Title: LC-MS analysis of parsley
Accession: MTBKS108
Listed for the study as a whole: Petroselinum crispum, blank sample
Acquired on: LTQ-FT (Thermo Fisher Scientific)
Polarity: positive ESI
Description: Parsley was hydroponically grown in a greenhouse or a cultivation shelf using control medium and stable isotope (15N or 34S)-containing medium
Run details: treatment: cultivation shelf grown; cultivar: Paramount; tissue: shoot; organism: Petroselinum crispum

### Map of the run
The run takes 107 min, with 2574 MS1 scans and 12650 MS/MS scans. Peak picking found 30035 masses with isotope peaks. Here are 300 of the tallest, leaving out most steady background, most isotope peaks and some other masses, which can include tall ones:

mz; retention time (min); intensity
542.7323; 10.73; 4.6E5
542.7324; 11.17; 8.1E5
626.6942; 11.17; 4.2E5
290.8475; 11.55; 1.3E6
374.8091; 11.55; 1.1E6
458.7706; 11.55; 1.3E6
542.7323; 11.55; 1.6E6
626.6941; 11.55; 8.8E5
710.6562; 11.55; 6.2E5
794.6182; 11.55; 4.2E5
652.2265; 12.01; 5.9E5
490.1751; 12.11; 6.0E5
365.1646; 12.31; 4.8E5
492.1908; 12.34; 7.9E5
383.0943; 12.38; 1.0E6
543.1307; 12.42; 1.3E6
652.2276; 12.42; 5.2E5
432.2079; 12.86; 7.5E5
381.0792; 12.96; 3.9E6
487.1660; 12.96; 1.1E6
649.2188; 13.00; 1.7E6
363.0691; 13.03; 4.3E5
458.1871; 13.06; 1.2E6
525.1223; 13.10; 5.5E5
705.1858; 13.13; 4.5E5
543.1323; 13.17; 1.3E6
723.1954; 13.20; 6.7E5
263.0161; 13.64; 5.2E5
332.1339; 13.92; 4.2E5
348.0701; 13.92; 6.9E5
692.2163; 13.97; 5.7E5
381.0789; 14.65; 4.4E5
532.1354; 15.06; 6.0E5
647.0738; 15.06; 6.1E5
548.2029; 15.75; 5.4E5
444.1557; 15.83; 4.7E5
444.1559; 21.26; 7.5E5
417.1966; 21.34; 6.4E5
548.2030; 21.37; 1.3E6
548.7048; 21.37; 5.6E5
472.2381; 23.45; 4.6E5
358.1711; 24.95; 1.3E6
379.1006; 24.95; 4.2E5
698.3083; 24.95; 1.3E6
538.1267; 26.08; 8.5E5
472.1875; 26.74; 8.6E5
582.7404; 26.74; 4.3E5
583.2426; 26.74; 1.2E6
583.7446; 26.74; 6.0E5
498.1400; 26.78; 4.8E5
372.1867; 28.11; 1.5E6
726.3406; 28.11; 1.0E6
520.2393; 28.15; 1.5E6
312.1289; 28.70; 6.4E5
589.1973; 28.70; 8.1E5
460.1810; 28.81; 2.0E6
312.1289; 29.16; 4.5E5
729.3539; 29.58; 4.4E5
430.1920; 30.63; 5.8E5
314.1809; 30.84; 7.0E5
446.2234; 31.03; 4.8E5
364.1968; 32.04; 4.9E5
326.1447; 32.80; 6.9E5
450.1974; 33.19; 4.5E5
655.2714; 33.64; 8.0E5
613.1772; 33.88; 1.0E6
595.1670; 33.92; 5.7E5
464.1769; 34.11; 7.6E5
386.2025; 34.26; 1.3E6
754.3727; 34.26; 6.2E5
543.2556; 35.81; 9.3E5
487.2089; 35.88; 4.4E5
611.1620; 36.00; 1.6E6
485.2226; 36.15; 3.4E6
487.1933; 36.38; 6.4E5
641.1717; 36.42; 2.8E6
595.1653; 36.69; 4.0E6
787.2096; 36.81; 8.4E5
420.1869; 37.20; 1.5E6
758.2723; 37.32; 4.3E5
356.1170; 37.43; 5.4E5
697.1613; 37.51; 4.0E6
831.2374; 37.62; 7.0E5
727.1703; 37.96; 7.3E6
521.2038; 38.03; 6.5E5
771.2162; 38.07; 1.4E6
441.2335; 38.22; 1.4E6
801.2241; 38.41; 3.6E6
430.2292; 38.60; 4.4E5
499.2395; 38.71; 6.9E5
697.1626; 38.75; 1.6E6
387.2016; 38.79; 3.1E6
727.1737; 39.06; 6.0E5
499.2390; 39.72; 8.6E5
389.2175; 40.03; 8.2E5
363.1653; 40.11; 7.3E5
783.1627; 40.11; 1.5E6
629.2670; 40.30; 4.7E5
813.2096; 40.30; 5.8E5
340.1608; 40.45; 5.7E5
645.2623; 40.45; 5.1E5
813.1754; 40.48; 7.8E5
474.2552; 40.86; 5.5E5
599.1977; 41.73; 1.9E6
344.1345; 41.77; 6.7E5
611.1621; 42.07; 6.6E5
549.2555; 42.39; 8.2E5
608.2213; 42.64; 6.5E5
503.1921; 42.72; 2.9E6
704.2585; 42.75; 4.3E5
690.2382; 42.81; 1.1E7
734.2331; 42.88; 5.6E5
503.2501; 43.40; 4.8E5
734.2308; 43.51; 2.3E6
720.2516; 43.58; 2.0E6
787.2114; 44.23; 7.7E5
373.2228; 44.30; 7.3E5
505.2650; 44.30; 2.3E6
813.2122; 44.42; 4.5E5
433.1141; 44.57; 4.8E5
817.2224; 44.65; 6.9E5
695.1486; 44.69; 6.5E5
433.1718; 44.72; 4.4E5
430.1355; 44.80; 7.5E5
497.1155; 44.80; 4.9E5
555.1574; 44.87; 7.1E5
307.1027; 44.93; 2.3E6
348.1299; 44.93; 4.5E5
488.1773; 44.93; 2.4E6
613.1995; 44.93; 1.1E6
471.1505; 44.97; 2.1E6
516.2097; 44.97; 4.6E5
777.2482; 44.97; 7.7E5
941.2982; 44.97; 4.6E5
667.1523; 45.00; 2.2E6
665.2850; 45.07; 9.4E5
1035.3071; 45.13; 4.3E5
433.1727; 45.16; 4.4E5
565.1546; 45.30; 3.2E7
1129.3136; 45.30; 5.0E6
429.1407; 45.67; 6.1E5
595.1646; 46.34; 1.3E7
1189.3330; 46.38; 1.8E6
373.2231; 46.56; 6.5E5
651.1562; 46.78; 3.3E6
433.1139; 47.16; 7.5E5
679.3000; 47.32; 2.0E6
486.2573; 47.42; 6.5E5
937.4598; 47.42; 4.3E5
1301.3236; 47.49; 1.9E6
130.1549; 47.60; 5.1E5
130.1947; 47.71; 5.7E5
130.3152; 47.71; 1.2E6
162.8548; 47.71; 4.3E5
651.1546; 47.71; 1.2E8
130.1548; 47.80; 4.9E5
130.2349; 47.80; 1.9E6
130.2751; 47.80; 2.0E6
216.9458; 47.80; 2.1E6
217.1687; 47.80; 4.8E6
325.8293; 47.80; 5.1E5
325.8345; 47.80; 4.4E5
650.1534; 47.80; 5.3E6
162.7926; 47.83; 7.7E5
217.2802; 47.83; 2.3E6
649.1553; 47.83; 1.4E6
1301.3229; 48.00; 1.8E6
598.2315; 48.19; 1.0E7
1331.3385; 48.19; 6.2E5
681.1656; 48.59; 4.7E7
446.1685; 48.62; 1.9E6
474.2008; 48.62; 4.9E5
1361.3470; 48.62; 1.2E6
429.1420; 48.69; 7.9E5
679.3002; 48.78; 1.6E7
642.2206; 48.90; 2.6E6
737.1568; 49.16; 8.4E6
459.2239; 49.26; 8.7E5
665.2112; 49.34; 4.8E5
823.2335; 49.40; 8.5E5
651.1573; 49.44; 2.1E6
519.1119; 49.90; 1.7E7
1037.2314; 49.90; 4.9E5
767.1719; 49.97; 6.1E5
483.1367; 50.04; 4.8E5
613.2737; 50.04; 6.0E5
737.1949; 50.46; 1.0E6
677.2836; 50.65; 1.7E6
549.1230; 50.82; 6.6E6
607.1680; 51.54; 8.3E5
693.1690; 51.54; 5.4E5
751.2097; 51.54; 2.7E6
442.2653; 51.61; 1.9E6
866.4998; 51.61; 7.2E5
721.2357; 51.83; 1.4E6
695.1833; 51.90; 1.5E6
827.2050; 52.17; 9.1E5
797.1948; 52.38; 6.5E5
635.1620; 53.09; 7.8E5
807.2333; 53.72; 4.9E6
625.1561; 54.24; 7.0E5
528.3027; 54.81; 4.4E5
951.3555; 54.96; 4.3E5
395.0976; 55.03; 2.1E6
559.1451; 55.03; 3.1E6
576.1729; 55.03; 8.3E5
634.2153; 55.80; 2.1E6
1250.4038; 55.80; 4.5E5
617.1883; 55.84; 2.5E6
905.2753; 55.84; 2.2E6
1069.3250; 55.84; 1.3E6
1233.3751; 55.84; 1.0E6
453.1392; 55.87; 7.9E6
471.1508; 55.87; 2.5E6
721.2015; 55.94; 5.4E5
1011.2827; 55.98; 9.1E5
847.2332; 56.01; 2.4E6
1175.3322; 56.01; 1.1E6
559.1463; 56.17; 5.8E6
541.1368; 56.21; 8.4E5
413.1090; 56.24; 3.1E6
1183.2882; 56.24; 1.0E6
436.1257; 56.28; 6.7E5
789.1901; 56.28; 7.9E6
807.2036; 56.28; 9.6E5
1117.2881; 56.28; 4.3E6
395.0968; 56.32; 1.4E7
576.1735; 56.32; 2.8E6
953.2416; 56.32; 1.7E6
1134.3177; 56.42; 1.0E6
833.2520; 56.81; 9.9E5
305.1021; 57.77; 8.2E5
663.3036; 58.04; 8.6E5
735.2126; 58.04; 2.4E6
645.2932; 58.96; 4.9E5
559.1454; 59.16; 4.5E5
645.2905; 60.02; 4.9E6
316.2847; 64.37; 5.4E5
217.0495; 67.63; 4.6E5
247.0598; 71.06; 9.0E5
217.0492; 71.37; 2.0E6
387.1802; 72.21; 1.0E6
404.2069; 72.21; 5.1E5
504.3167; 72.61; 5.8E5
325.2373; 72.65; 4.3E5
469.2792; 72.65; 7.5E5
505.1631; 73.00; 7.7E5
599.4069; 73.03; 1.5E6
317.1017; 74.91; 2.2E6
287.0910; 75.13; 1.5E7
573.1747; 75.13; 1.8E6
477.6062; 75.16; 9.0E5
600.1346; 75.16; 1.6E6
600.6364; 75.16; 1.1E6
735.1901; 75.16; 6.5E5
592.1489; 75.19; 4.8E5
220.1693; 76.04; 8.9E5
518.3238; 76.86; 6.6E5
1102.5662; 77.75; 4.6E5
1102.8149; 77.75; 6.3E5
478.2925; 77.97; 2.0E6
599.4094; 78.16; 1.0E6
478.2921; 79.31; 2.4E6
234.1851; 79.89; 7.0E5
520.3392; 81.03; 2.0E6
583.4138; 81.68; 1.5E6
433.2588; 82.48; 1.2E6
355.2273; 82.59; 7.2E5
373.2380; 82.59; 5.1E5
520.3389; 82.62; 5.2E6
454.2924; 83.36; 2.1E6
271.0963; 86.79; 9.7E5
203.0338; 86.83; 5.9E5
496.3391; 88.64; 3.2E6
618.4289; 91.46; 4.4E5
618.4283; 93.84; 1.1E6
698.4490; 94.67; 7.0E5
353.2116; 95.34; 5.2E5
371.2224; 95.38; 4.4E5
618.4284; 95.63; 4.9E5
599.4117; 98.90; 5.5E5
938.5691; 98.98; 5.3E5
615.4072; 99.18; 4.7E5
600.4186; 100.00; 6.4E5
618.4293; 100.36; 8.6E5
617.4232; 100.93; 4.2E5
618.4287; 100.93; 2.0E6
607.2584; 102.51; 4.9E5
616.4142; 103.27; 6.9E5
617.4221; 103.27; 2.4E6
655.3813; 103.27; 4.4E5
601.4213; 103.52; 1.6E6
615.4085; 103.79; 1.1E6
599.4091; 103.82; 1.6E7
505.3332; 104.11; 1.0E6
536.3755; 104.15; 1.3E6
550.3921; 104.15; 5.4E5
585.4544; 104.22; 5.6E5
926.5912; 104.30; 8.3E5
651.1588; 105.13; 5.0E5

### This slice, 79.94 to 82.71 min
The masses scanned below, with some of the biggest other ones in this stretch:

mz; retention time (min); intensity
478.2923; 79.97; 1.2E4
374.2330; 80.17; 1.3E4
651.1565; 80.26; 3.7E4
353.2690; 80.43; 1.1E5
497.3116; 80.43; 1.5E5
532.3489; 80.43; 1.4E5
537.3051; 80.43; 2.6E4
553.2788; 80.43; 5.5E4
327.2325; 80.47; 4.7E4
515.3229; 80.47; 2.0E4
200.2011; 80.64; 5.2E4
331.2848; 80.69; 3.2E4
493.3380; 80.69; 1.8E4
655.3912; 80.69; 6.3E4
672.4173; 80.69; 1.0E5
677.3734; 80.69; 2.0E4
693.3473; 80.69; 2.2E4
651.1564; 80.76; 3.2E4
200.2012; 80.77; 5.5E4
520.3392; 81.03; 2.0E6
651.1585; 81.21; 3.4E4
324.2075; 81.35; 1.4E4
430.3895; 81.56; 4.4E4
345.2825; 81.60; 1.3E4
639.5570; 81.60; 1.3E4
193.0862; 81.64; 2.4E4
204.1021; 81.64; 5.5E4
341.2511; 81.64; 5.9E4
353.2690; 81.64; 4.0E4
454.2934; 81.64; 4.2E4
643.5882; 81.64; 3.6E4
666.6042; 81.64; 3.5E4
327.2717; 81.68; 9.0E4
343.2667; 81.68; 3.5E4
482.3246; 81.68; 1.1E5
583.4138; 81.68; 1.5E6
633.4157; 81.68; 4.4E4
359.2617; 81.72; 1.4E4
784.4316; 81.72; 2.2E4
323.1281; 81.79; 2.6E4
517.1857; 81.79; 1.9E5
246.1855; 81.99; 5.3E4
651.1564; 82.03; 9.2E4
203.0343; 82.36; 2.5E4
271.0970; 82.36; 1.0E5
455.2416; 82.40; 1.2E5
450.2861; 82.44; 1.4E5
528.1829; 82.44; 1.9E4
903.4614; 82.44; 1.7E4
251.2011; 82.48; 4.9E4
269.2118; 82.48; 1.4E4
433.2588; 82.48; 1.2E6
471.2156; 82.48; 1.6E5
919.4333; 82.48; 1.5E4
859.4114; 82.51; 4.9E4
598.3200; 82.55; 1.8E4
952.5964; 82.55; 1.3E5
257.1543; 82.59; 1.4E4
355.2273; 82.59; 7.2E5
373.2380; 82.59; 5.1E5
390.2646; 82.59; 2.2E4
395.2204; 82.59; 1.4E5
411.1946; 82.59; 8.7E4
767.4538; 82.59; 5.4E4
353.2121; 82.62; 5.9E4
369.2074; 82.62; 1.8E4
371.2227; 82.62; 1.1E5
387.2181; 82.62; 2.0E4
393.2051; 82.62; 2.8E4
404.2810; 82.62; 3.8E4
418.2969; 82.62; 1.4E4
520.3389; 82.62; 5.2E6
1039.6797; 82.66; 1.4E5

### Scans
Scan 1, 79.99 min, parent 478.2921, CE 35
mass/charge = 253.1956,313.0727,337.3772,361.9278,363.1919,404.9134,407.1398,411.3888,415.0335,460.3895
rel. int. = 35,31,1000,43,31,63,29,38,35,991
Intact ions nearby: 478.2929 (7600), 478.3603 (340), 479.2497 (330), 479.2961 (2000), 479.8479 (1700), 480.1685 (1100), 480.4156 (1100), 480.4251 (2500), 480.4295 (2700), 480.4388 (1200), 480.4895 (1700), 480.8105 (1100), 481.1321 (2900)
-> Tentative composition C23H45NO7P+. This scan alone may not settle the call. Much of the strong signal is not assigned to this ion.

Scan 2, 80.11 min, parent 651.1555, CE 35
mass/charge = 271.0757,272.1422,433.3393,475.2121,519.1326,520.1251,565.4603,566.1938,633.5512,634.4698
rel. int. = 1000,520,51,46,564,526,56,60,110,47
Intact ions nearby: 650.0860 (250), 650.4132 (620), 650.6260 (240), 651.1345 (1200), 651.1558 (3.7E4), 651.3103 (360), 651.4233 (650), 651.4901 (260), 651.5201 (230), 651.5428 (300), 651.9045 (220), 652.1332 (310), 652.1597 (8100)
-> The ion is C29H31O17+. This scan alone may not settle the call.
Fragment ions: m/z 519.1326 C21H27O15+ | m/z 271.0757 C19H11O2+

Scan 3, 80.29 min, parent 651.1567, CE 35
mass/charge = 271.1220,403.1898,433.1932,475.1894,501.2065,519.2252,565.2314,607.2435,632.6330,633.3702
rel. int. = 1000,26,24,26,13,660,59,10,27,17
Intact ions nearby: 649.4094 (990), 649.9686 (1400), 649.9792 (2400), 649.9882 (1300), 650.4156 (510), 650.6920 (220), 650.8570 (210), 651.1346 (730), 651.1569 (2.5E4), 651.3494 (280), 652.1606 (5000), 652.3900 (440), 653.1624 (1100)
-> The ion is C29H31O17+. This scan alone may not settle the call. Much of the strong signal is not assigned to this ion.

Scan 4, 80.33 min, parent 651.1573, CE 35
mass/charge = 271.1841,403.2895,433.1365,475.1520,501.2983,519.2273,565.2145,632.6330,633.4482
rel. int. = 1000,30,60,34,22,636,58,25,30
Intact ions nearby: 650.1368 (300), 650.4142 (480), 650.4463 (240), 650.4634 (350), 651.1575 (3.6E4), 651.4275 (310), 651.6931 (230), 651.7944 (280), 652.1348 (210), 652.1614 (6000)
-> The ion is C29H31O17+. This scan alone may not settle the call. Much of the strong signal is not assigned to this ion.

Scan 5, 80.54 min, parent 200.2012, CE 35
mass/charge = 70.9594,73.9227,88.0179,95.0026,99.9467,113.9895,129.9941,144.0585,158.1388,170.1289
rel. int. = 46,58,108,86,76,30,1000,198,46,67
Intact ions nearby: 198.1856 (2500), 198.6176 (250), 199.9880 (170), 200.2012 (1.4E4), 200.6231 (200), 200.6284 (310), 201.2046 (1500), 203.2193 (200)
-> Tentative composition C12H26NO+. This scan alone may not settle the call. Much of the strong signal is not assigned to this ion.

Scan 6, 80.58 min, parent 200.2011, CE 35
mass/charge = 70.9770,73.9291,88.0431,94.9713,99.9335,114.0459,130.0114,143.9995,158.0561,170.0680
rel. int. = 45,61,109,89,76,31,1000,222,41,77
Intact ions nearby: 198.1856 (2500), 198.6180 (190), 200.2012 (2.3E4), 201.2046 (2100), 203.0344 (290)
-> Tentative composition C12H26NO+. This scan alone may not settle the call. Much of the strong signal is not assigned to this ion.

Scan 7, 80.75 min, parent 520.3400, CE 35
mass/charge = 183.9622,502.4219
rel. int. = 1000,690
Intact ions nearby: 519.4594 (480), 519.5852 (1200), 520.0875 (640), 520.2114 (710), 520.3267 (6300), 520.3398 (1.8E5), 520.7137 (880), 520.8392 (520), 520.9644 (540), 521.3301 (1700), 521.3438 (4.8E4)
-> Tentative composition C26H51NO7P+.

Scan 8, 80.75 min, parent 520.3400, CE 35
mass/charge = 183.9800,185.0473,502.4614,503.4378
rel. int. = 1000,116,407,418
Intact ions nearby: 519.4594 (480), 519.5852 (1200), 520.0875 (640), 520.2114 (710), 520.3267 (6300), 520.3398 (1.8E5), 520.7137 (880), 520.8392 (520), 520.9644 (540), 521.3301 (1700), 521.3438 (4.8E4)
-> Tentative composition C26H51NO7P+.
Fragment ions: m/z 185.0473 C11H7NO2+•

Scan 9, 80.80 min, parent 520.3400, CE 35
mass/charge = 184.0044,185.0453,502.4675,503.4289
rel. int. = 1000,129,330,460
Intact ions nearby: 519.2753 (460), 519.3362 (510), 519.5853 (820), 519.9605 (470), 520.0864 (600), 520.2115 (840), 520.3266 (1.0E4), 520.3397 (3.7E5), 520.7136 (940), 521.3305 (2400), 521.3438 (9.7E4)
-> Tentative composition C26H51NO7P+. This scan alone may not settle the call.

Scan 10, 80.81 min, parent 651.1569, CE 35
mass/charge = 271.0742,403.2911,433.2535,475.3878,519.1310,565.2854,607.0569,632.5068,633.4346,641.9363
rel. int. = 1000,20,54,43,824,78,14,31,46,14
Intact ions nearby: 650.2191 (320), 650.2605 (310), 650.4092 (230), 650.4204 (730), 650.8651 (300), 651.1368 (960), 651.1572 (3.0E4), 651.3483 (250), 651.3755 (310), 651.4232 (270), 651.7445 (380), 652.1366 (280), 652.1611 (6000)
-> Ranked ion formulas (unconfirmed): C21H37N2O17P2+ 0.22.

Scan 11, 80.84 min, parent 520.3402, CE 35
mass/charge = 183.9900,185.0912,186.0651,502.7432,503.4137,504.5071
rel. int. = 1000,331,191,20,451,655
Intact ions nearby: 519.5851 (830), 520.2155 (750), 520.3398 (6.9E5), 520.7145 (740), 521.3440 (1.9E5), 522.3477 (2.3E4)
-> Tentative composition C26H51NO7P+. This scan alone may not settle the call. Much of the strong signal is not assigned to this ion.

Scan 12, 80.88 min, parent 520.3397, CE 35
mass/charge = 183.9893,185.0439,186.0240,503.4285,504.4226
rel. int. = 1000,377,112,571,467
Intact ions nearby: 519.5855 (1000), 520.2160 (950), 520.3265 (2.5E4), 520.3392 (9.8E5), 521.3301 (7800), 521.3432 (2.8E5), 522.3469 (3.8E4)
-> Tentative composition C26H51NO7P+. This scan alone may not settle the call.

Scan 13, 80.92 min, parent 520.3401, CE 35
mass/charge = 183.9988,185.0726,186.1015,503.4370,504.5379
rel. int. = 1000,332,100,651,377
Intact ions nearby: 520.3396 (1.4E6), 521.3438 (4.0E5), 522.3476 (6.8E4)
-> Tentative composition C26H51NO7P+. This scan alone may not settle the call.

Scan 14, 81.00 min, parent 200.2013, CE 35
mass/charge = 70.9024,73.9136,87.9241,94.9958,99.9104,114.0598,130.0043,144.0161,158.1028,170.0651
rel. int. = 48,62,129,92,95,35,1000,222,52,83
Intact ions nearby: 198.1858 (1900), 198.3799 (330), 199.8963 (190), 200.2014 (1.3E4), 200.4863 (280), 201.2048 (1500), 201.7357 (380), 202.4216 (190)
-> Tentative composition C12H26NO+. This scan alone may not settle the call. Much of the strong signal is not assigned to this ion.

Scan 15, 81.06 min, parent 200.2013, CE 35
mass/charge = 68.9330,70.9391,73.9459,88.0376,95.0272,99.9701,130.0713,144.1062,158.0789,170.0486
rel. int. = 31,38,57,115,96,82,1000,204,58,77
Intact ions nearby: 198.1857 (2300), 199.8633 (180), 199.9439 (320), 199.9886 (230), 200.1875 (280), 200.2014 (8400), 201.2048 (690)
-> Tentative composition C12H26NO+. This scan alone may not settle the call. Much of the strong signal is not assigned to this ion.

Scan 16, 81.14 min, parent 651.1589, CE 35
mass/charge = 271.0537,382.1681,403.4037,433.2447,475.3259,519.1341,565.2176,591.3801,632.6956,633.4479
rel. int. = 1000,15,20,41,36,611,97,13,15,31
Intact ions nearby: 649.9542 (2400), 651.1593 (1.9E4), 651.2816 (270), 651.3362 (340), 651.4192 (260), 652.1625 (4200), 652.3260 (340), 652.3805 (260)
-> Ranked ion formulas (unconfirmed): C26H37O15P2+ 0.33.

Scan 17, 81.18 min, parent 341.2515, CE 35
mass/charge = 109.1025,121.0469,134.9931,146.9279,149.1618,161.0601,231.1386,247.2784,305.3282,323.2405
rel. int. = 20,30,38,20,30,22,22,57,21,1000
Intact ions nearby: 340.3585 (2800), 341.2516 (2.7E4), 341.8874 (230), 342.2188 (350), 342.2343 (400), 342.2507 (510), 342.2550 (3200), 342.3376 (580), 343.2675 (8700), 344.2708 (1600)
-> Precursor loses H2O to 323.2405. Ranked ion formulas (unconfirmed): C20H37O2S+ 0.08.

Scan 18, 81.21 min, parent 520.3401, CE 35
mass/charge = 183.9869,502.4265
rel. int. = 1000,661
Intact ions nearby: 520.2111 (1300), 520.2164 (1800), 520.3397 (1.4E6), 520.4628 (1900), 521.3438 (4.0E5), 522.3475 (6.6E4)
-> Tentative composition C26H51NO7P+. This scan alone may not settle the call.

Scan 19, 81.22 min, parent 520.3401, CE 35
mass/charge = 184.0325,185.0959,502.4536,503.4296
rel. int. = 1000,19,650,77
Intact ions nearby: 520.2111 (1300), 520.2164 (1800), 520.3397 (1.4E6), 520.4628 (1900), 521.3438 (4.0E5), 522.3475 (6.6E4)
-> Tentative composition C26H51NO7P+. This scan alone may not settle the call.

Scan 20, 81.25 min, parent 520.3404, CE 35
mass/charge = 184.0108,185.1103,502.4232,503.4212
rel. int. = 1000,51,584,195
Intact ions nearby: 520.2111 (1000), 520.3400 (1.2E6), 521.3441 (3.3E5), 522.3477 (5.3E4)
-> Tentative composition C26H51NO7P+. This scan alone may not settle the call. Much of the strong signal is not assigned to this ion.

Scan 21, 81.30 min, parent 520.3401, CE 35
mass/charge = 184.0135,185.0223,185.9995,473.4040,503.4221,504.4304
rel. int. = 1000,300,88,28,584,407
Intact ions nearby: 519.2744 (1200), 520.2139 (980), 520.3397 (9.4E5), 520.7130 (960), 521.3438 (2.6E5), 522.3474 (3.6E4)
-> Tentative composition C26H51NO7P+. This scan alone may not settle the call.

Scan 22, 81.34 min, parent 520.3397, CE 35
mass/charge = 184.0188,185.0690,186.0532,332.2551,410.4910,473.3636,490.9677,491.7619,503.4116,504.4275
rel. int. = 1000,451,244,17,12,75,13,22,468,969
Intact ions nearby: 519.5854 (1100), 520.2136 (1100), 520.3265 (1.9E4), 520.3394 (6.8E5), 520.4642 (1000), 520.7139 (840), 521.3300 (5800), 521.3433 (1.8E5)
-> Tentative composition C26H51NO7P+. This scan alone may not settle the call. Much of the strong signal is not assigned to this ion.

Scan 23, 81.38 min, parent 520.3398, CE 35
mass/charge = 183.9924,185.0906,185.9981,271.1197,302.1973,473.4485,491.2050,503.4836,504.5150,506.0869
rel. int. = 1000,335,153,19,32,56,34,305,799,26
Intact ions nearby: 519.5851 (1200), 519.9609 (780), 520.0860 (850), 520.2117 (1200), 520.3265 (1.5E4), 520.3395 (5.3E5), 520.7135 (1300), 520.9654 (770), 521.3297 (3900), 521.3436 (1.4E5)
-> Tentative composition C26H51NO7P+. This scan alone may not settle the call. Much of the strong signal is not assigned to this ion.

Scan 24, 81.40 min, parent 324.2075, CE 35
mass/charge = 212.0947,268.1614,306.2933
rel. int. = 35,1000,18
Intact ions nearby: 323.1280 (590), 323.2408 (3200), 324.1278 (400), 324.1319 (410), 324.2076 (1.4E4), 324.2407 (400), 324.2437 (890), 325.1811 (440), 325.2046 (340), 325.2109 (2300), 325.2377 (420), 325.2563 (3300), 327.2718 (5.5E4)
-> Tentative composition C20H26N3O+. This scan alone may not settle the call. Much of the strong signal is not assigned to this ion.

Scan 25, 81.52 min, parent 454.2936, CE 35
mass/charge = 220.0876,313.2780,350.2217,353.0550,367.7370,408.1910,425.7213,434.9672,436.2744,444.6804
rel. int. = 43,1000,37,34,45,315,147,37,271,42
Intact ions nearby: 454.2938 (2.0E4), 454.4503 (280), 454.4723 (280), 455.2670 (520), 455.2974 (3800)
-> Tentative composition C21H45NO7P+. This scan alone may not settle the call. Much of the strong signal is not assigned to this ion.

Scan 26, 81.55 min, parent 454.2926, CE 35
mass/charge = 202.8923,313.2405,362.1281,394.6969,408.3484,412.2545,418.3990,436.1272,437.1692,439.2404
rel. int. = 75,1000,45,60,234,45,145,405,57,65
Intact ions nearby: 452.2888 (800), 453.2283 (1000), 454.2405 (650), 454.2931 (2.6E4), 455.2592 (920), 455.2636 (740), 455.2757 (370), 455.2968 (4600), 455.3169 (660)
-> Tentative composition C21H45NO7P+. This scan alone may not settle the call.

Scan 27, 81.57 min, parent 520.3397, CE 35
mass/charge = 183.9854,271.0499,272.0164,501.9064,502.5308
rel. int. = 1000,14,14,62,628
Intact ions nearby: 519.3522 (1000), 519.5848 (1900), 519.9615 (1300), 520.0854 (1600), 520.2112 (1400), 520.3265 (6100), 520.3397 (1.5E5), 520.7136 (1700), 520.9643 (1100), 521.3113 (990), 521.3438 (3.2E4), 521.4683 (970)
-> Tentative composition C26H51NO7P+. This scan alone may not settle the call. Much of the strong signal is not assigned to this ion.

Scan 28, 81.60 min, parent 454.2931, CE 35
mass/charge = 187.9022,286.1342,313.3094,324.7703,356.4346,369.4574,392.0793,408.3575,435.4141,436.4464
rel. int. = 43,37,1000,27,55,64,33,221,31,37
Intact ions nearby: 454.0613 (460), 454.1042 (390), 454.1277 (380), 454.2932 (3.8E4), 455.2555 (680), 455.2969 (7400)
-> Tentative composition C21H45NO7P+.
Fragment ions: m/z 313.3094 C20H41O2+

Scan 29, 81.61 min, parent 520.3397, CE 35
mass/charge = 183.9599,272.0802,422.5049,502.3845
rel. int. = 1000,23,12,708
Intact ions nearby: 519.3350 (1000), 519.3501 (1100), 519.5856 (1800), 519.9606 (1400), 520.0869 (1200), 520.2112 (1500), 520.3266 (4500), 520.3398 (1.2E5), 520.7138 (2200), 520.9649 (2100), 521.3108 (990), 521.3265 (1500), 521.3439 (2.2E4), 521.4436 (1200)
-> Tentative composition C26H51NO7P+. This scan alone may not settle the call. Much of the strong signal is not assigned to this ion.

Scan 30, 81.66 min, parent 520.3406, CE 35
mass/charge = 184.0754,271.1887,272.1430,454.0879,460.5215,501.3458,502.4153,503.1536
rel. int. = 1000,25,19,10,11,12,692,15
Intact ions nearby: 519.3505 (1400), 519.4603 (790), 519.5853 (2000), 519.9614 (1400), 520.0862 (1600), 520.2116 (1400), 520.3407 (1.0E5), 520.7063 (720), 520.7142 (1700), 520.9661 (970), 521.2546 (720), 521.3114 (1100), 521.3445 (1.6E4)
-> A weak lead: LPC 18:2, C26H50NO7P, [M+H]+.
Fragment ions: m/z 184.0754 C12H10NO+

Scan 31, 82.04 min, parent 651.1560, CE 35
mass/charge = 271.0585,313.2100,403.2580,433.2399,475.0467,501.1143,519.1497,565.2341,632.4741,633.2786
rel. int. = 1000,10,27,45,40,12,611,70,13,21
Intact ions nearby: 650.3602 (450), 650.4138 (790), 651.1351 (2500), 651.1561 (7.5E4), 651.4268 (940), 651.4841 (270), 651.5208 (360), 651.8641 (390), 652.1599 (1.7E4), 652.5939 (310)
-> Ranked ion formulas (unconfirmed): C21H37N2O17P2+ 0.51. The first would be C21H36N2O17P2 as [M+H]+.

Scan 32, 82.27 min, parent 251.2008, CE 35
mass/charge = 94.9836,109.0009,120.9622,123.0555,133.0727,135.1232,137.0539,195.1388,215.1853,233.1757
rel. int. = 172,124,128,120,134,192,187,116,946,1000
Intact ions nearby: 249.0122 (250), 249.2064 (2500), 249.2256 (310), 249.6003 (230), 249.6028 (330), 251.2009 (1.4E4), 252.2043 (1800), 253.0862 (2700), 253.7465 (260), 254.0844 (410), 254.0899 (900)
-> Precursor loses C4H8 to 195.1388.

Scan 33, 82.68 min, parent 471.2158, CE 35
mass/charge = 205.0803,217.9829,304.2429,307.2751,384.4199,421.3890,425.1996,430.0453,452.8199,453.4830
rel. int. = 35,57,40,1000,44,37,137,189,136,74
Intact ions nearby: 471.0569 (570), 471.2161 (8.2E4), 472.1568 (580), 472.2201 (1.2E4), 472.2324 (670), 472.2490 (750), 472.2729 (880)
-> Ranked ion formulas (unconfirmed): C22H35N2O7S+ 0.18.

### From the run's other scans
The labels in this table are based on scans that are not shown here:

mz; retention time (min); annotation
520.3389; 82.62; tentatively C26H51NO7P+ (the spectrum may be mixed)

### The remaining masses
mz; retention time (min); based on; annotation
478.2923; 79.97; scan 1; tentatively C23H45NO7P+ (the spectrum may be mixed)
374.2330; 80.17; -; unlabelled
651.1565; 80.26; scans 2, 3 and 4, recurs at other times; probably C29H31O17+ (perhaps background, or a peak's tail)
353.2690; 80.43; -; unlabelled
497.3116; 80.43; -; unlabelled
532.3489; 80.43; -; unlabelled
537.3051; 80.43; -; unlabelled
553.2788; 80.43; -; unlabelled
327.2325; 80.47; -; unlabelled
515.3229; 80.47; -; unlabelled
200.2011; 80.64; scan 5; tentatively C12H26NO+ (the spectrum may be mixed)
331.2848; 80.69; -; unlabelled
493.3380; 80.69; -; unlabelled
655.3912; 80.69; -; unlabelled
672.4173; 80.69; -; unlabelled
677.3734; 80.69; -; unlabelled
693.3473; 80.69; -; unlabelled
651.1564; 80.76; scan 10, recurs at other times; unlabelled (perhaps background, or a peak's tail)
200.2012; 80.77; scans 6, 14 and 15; tentatively C12H26NO+ (the spectrum may be mixed)
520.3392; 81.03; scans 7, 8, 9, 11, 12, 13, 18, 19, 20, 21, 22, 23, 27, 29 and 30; tentatively LPC 18:2, C26H50NO7P [M+H]+
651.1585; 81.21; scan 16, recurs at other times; unlabelled (perhaps background, or a peak's tail)
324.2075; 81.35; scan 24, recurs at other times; tentatively C20H26N3O+ (the spectrum may be mixed) (perhaps background, or a peak's tail)
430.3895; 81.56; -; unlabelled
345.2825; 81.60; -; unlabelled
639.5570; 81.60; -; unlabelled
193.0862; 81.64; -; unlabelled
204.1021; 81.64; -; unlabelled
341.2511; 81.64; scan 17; unlabelled
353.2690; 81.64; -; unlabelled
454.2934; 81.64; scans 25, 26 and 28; tentatively C21H45NO7P+ (the spectrum may be mixed)
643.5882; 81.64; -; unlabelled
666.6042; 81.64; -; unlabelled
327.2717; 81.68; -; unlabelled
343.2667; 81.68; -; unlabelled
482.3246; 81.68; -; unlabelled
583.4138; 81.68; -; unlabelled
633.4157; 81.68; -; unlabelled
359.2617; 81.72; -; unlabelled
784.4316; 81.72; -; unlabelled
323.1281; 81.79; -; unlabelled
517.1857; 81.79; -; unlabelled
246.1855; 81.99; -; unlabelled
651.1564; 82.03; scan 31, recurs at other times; unlabelled (perhaps background, or a peak's tail)
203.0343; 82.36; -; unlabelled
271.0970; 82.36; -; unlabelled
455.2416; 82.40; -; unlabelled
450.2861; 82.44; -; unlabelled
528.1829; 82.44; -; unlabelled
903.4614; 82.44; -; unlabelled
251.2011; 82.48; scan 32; unlabelled
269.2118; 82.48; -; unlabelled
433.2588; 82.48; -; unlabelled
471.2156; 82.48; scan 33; unlabelled
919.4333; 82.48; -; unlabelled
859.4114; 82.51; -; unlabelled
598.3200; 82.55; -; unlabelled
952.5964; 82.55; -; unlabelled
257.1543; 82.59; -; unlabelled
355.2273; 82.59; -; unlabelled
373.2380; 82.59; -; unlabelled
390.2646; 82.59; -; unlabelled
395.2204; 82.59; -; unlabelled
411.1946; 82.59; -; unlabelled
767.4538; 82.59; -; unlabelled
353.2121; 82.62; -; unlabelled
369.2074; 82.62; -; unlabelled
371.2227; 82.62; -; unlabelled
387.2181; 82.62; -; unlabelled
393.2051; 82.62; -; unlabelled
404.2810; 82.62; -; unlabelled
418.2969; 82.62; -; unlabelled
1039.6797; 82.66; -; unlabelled